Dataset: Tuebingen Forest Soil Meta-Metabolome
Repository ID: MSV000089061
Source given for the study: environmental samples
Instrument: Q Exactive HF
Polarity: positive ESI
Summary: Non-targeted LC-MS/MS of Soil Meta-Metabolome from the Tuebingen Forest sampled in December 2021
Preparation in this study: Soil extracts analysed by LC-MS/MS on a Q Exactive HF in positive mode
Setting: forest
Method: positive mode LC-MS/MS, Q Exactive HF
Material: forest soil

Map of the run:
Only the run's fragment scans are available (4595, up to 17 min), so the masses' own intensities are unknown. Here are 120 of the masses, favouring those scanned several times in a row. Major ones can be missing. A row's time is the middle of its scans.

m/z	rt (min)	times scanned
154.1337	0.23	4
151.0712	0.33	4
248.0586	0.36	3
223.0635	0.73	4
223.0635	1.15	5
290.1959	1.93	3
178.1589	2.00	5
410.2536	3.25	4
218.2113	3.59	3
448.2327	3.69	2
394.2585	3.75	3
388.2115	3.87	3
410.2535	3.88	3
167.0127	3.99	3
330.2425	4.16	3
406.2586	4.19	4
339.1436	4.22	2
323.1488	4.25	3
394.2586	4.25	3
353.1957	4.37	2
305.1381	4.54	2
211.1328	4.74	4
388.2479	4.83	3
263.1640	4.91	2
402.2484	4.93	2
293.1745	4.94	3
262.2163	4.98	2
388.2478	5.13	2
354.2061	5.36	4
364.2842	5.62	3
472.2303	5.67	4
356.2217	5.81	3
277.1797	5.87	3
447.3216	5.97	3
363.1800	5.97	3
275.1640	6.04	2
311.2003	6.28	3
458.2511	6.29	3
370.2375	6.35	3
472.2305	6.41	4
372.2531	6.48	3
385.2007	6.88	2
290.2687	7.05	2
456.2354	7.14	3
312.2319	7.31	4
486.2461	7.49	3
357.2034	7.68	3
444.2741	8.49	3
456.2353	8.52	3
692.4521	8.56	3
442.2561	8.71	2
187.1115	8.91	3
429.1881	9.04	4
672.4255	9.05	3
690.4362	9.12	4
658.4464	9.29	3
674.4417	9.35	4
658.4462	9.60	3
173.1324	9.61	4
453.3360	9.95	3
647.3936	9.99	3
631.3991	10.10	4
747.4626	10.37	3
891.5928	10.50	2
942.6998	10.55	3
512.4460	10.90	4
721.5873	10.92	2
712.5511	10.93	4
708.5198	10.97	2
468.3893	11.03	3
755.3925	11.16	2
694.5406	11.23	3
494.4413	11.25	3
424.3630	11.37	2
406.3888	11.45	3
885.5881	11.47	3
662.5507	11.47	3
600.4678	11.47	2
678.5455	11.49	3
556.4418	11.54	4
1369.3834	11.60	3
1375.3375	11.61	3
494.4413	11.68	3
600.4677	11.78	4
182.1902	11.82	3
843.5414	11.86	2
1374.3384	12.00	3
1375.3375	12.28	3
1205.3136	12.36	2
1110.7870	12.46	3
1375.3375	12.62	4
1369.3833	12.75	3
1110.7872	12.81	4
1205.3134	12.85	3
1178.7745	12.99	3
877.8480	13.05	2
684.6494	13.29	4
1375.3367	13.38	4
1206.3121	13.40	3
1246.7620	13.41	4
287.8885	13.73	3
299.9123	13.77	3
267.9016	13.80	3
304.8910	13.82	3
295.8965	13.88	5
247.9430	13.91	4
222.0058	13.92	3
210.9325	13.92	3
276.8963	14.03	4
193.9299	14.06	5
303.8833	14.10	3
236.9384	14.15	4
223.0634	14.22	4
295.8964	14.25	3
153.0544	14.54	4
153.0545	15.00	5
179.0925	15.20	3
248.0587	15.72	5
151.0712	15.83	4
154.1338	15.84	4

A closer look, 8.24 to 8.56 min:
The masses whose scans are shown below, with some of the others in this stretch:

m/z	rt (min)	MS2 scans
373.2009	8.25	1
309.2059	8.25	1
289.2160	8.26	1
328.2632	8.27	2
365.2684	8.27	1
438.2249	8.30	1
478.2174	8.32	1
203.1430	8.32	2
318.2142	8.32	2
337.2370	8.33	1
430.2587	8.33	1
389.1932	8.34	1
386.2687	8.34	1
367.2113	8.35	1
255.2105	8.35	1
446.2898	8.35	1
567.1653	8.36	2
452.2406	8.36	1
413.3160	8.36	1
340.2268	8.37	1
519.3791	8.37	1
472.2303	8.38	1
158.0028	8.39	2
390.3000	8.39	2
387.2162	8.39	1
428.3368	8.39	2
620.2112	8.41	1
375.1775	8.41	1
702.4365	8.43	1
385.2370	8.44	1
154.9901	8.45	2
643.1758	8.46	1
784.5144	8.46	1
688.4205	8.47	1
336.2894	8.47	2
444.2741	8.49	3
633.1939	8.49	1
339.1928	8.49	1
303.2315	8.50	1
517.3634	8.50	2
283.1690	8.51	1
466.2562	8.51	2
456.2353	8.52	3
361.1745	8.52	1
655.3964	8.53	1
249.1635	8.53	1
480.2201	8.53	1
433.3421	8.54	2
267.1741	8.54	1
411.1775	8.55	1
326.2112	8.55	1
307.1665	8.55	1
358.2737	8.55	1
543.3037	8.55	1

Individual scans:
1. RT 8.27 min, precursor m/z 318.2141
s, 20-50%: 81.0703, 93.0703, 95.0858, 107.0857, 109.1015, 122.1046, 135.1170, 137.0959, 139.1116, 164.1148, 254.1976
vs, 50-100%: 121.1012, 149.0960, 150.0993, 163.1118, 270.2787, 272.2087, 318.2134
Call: Composition C20H29O3+; not identified further. The selected precursor is its M+1 isotope peak.

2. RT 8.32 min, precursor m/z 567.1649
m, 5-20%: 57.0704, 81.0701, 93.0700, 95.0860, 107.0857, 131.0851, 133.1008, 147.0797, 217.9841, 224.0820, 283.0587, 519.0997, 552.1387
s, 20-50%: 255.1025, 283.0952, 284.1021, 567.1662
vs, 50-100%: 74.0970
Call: By mass alone: 107.0857 C8H11+, 95.0860 C7H11+, 93.0700 C7H9+, 81.0701 C6H9+.

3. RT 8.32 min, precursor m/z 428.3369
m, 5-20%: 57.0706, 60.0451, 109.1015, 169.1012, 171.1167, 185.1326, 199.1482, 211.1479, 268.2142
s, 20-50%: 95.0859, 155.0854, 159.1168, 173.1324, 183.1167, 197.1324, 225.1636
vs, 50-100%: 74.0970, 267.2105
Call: Ion formula probably C24H46NO5+. This ion alone may not settle the call.
Peaks: m/z 225.1636 C17H21+; m/z 211.1479 C16H19+; m/z 199.1482 C15H19+; m/z 197.1324 C15H17+; m/z 185.1326 C14H17+; m/z 183.1167 C14H15+; m/z 169.1012 C13H13+; m/z 155.0854 C12H11+; m/z 109.1015 C8H13+; m/z 95.0859 C7H11+; m/z 74.0970 C4H12N+; m/z 60.0451 C2H6NO+; m/z 57.0706 C4H9+

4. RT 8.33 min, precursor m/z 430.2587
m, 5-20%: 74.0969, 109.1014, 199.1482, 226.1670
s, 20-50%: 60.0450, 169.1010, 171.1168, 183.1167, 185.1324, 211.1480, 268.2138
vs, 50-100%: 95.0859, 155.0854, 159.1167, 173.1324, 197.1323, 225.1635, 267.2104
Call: Ion formula probably C25H36NO5+.
Peaks: m/z 267.2104 C20H27+; m/z 225.1635 C17H21+; m/z 211.1480 C16H19+; m/z 199.1482 C15H19+; m/z 197.1323 C15H17+; m/z 185.1324 C14H17+; m/z 183.1167 C14H15+; m/z 169.1010 C13H13+; m/z 155.0854 C12H11+; m/z 109.1014 C8H13+; m/z 95.0859 C7H11+; m/z 74.0969 C4H12N+; m/z 60.0450 C2H6NO+

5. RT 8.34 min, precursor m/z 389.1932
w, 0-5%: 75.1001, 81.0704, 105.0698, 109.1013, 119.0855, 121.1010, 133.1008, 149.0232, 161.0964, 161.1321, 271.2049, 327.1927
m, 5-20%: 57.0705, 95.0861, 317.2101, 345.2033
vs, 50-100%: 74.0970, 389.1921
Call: Ion C20H30NaO6+, likely [M+Na]+ of C20H30O6; structure open.

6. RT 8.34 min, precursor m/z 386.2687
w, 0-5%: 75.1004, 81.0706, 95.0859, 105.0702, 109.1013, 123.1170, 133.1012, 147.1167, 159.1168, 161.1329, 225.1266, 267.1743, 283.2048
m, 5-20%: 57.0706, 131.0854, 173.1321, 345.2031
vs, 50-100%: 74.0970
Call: Ion formula probably C24H36NO3+.
Peaks: m/z 123.1170 C9H15+; m/z 109.1013 C8H13+; m/z 95.0859 C7H11+; m/z 74.0970 C4H12N+; m/z 57.0706 C4H9+

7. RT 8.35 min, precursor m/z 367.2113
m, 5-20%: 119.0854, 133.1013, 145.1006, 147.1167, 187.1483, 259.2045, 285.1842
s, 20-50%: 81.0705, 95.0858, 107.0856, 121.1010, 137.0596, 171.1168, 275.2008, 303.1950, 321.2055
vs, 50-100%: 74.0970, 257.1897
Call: Ion C20H31O6+, likely [M+H]+ of C20H30O6; structure open.
Peaks: m/z 321.2055 C19H29O4+ (CH2O2 lost); m/z 303.1950 C19H27O3+ (CH2O2 + H2O lost); m/z 285.1842 C19H25O2+; m/z 275.2008 C18H27O2+ (C2H4O4 lost); m/z 257.1897 C18H25O+; m/z 187.1483 C14H19+; m/z 137.0596 C8H9O2+; m/z 119.0854 C9H11+; m/z 107.0856 C8H11+; m/z 95.0858 C7H11+; m/z 81.0705 C6H9+

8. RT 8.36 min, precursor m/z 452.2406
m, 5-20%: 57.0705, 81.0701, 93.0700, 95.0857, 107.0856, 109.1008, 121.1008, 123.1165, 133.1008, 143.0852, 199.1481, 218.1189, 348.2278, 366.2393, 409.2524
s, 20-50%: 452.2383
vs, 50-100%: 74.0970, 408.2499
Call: Ion formula probably C25H35NNaO5+. This ion alone may not settle the call.
Peaks: m/z 452.2383 C25H35NNaO5+ (precursor); m/z 366.2393 C21H34O5+•; m/z 199.1481 C15H19+; m/z 143.0852 C11H11+; m/z 123.1165 C9H15+; m/z 109.1008 C8H13+; m/z 107.0856 C8H11+; m/z 95.0857 C7H11+; m/z 93.0700 C7H9+; m/z 81.0701 C6H9+; m/z 74.0970 C4H12N+; m/z 57.0705 C4H9+

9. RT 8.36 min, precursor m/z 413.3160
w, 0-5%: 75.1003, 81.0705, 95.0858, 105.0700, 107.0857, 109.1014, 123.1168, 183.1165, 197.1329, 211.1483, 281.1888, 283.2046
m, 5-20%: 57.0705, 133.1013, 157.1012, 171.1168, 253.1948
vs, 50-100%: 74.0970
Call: Ion formula probably C26H41N2O2+.
Peaks: m/z 253.1948 C19H25+; m/z 197.1329 C15H17+; m/z 157.1012 C12H13+; m/z 123.1168 C9H15+; m/z 74.0970 C4H12N+; m/z 57.0705 C4H9+

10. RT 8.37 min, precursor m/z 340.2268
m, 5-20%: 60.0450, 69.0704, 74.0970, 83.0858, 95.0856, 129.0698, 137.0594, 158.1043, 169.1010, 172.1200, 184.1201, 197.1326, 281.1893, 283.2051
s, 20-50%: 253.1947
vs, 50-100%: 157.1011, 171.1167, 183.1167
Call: Ion C22H30NO2+, likely [M+H]+ of C22H29NO2; structure open.
Peaks: m/z 283.2051 C20H27O+ (C2H3NO lost); m/z 281.1893 C20H25O+ (C2H5NO lost); m/z 253.1947 C19H25+ (C3H5NO2 lost); m/z 197.1326 C15H17+; m/z 183.1167 C14H15+; m/z 169.1010 C13H13+; m/z 157.1011 C12H13+; m/z 137.0594 C8H9O2+; m/z 129.0698 C10H9+; m/z 95.0856 C7H11+; m/z 83.0858 C6H11+; m/z 74.0970 C4H12N+; m/z 69.0704 C5H9+; m/z 60.0450 C2H6NO+

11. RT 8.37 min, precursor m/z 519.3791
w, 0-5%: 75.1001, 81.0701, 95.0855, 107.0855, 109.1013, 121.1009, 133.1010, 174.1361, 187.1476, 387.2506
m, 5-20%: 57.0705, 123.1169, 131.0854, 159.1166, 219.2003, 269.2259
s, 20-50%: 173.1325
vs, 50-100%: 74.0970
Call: Ion C30H51N2O5+, likely [M+NH4]+ of C30H47NO5; structure open.
Peaks: m/z 269.2259 C20H29+; m/z 123.1169 C9H15+; m/z 95.0855 C7H11+; m/z 74.0970 C4H12N+; m/z 57.0705 C4H9+

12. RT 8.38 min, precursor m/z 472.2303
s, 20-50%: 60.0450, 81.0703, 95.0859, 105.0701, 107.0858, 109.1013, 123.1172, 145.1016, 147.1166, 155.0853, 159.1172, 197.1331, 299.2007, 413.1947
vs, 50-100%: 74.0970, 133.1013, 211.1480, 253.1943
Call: By mass alone: 155.0853 C12H11+, 123.1172 C9H15+, 109.1013 C8H13+, 107.0858 C8H11+, 105.0701 C8H9+, 95.0859 C7H11+, 81.0703 C6H9+.

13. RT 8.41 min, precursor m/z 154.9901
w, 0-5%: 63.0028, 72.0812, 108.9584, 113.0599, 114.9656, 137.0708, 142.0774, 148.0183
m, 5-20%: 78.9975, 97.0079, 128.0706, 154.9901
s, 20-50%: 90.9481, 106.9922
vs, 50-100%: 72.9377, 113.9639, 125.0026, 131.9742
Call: Reads as iron adduct ion (FeC4H7N2O+).

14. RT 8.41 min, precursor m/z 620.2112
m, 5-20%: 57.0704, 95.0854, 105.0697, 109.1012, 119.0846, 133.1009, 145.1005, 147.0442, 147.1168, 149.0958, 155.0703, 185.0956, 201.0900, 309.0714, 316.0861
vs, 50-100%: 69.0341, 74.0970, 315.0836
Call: By mass alone: 155.0703 C8H11O3+, 149.0958 C10H13O+, 109.1012 C8H13+, 105.0697 C8H9+, 95.0854 C7H11+.

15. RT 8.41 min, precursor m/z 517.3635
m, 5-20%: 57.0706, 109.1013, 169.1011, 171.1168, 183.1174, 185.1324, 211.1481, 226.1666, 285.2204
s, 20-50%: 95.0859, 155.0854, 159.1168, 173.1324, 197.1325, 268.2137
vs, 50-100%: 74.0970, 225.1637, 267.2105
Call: By mass alone: 169.1011 C13H13+, 155.0854 C12H11+, 109.1013 C8H13+, 95.0859 C7H11+.

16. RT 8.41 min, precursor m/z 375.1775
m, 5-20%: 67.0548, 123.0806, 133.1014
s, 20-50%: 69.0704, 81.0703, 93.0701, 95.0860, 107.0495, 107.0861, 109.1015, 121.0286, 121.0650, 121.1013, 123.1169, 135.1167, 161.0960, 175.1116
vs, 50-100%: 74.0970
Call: Ion formula probably C19H28NaO6+. This ion alone may not settle the call.
Peaks: m/z 175.1116 C12H15O+; m/z 161.0960 C11H13O+; m/z 123.1169 C9H15+; m/z 123.0806 C8H11O+; m/z 121.0650 C8H9O+; m/z 121.0286 C7H5O2+; m/z 109.1015 C8H13+; m/z 107.0861 C8H11+; m/z 107.0495 C7H7O+; m/z 95.0860 C7H11+; m/z 93.0701 C7H9+; m/z 81.0703 C6H9+; m/z 69.0704 C5H9+; m/z 67.0548 C5H7+

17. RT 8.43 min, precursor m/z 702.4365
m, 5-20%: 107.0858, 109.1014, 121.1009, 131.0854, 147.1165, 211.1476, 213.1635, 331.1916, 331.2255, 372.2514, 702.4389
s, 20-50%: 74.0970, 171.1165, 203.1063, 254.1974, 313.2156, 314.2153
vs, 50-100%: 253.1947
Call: By mass alone: 109.1014 C8H13+, 107.0858 C8H11+.

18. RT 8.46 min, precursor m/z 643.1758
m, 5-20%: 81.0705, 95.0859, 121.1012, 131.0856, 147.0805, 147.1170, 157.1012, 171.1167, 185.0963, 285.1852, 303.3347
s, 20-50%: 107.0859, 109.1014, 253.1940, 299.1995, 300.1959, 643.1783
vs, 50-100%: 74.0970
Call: By mass alone: 157.1012 C12H13+, 109.1014 C8H13+, 107.0859 C8H11+, 95.0859 C7H11+.

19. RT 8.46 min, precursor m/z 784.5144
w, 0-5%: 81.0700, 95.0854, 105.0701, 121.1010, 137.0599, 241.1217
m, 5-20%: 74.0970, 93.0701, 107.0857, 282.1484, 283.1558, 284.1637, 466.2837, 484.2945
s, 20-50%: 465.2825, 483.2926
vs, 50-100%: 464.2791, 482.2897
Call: By mass alone: 107.0857 C8H11+, 93.0701 C7H9+.

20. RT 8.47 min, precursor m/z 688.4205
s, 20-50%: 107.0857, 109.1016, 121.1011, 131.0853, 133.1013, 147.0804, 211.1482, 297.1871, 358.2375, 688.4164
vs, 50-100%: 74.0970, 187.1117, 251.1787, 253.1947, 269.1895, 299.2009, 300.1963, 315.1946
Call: By mass alone: 109.1016 C8H13+, 107.0857 C8H11+.

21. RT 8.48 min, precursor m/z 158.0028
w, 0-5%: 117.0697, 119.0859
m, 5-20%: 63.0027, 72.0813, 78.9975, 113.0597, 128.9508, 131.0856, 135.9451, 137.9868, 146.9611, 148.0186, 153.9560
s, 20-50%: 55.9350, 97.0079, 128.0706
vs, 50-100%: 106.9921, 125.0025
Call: Unknown.

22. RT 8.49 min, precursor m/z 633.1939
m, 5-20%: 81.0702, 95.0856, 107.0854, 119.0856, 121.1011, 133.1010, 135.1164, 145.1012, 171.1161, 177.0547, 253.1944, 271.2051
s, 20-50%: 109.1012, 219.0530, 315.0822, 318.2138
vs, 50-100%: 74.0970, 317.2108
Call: By mass alone: 119.0856 C9H11+, 109.1012 C8H13+, 107.0854 C8H11+, 95.0856 C7H11+, 81.0702 C6H9+.

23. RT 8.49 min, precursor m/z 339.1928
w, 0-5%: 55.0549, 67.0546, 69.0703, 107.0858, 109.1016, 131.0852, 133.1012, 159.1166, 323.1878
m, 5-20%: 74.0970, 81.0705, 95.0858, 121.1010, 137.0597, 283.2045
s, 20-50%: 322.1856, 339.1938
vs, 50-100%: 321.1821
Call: Ion C20H28NaO3+, likely [M+Na]+ of C20H28O3; structure open.
Peaks: m/z 339.1938 C20H28NaO3+ (precursor); m/z 321.1821 C20H26NaO2+ (H2O lost); m/z 137.0597 C8H9O2+; m/z 95.0858 C7H11+; m/z 81.0705 C6H9+
Structure candidates for C20H28O3 [M+Na]+, most likely first: 18% CC(C)(O)c1ccc2c(c1)CCC1C(C)(C(=O)O)CCCC21C; 6% CC1CCC2CC3=C(C(=O)O)C(C=O)CC31C2(C)C1CCCC1; 4% CC(C)c1ccc2c(c1)C(O)CC1C(C)(C(=O)O)CCCC21C; 72% something else

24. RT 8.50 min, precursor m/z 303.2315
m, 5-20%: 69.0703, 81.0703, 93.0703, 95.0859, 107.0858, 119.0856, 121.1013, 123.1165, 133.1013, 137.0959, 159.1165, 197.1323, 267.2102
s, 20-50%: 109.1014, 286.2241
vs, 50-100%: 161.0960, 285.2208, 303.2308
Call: Composition C20H31O2+; not identified further.
Peaks: m/z 303.2308 C20H31O2+ (precursor); m/z 285.2208 C20H29O+ (H2O lost); m/z 267.2102 C20H27+ (2 H2O lost); m/z 161.0960 C11H13O+; m/z 137.0959 C9H13O+; m/z 123.1165 C9H15+; m/z 119.0856 C9H11+; m/z 109.1014 C8H13+; m/z 107.0858 C8H11+; m/z 95.0859 C7H11+; m/z 93.0703 C7H9+; m/z 81.0703 C6H9+; m/z 69.0703 C5H9+

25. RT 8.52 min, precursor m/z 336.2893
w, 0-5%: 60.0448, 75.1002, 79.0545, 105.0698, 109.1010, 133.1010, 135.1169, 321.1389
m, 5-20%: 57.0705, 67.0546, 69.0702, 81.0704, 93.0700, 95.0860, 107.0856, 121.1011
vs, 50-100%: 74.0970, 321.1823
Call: Composition C21H38NO2+; not identified further. Much of the strong signal is not assigned to this ion.

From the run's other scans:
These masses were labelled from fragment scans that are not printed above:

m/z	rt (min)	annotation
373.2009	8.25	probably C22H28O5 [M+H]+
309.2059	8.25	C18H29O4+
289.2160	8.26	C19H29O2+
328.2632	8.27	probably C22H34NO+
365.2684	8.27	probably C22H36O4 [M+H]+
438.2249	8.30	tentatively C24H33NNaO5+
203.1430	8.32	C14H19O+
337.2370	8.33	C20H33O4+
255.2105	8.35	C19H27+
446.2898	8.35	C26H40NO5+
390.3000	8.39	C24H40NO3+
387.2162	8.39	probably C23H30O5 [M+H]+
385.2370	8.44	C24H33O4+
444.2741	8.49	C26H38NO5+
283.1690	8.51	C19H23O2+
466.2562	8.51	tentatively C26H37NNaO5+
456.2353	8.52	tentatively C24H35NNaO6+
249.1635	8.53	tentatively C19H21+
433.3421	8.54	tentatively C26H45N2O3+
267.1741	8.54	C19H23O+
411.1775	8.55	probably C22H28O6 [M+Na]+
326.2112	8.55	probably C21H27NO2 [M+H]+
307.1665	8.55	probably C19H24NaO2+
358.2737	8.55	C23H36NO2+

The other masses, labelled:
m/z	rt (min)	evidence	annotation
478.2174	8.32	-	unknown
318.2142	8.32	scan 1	perhaps an isotope peak of C20H29O3+
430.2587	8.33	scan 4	tentatively C25H36NO5+
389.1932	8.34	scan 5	probably C20H30O6 [M+Na]+
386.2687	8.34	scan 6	tentatively C24H36NO3+
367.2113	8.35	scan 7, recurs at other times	probably C20H30O6 [M+H]+ (perhaps background, or a peak's tail)
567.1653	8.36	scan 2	unknown
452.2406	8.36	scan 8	tentatively C25H35NNaO5+
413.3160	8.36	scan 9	tentatively C26H41N2O2+
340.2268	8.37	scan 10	probably C22H29NO2 [M+H]+
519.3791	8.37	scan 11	probably C30H47NO5 [M+NH4]+
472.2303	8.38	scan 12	unknown
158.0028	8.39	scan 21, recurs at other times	unknown (perhaps background, or a peak's tail)
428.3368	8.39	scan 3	tentatively C24H46NO5+
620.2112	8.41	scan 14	unknown
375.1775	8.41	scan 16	tentatively C19H28NaO6+
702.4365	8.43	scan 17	unknown
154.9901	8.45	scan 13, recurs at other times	probably an iron adduct ion (perhaps background, or a peak's tail)
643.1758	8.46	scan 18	unknown
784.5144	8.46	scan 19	unknown
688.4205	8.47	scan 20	unknown
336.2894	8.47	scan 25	probably C21H38NO2+ (the spectrum may be mixed)
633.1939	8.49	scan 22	unknown
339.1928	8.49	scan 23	probably C20H28O3 [M+Na]+
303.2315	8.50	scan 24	C20H31O2+
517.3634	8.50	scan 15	unknown
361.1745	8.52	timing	probably [M+2Na-H]+ of the molecule that gives 339.1928 (C20H28O3)
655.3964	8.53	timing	probably [2M+Na]+ of the molecule that gives 339.1928 (C20H28O3)
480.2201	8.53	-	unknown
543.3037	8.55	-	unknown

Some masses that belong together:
- At 8.49 min, 3 masses probably come from one molecule, C20H28O3: 339.1928 [M+Na]+, 361.1745 [M+2Na-H]+ and 655.3964 [2M+Na]+.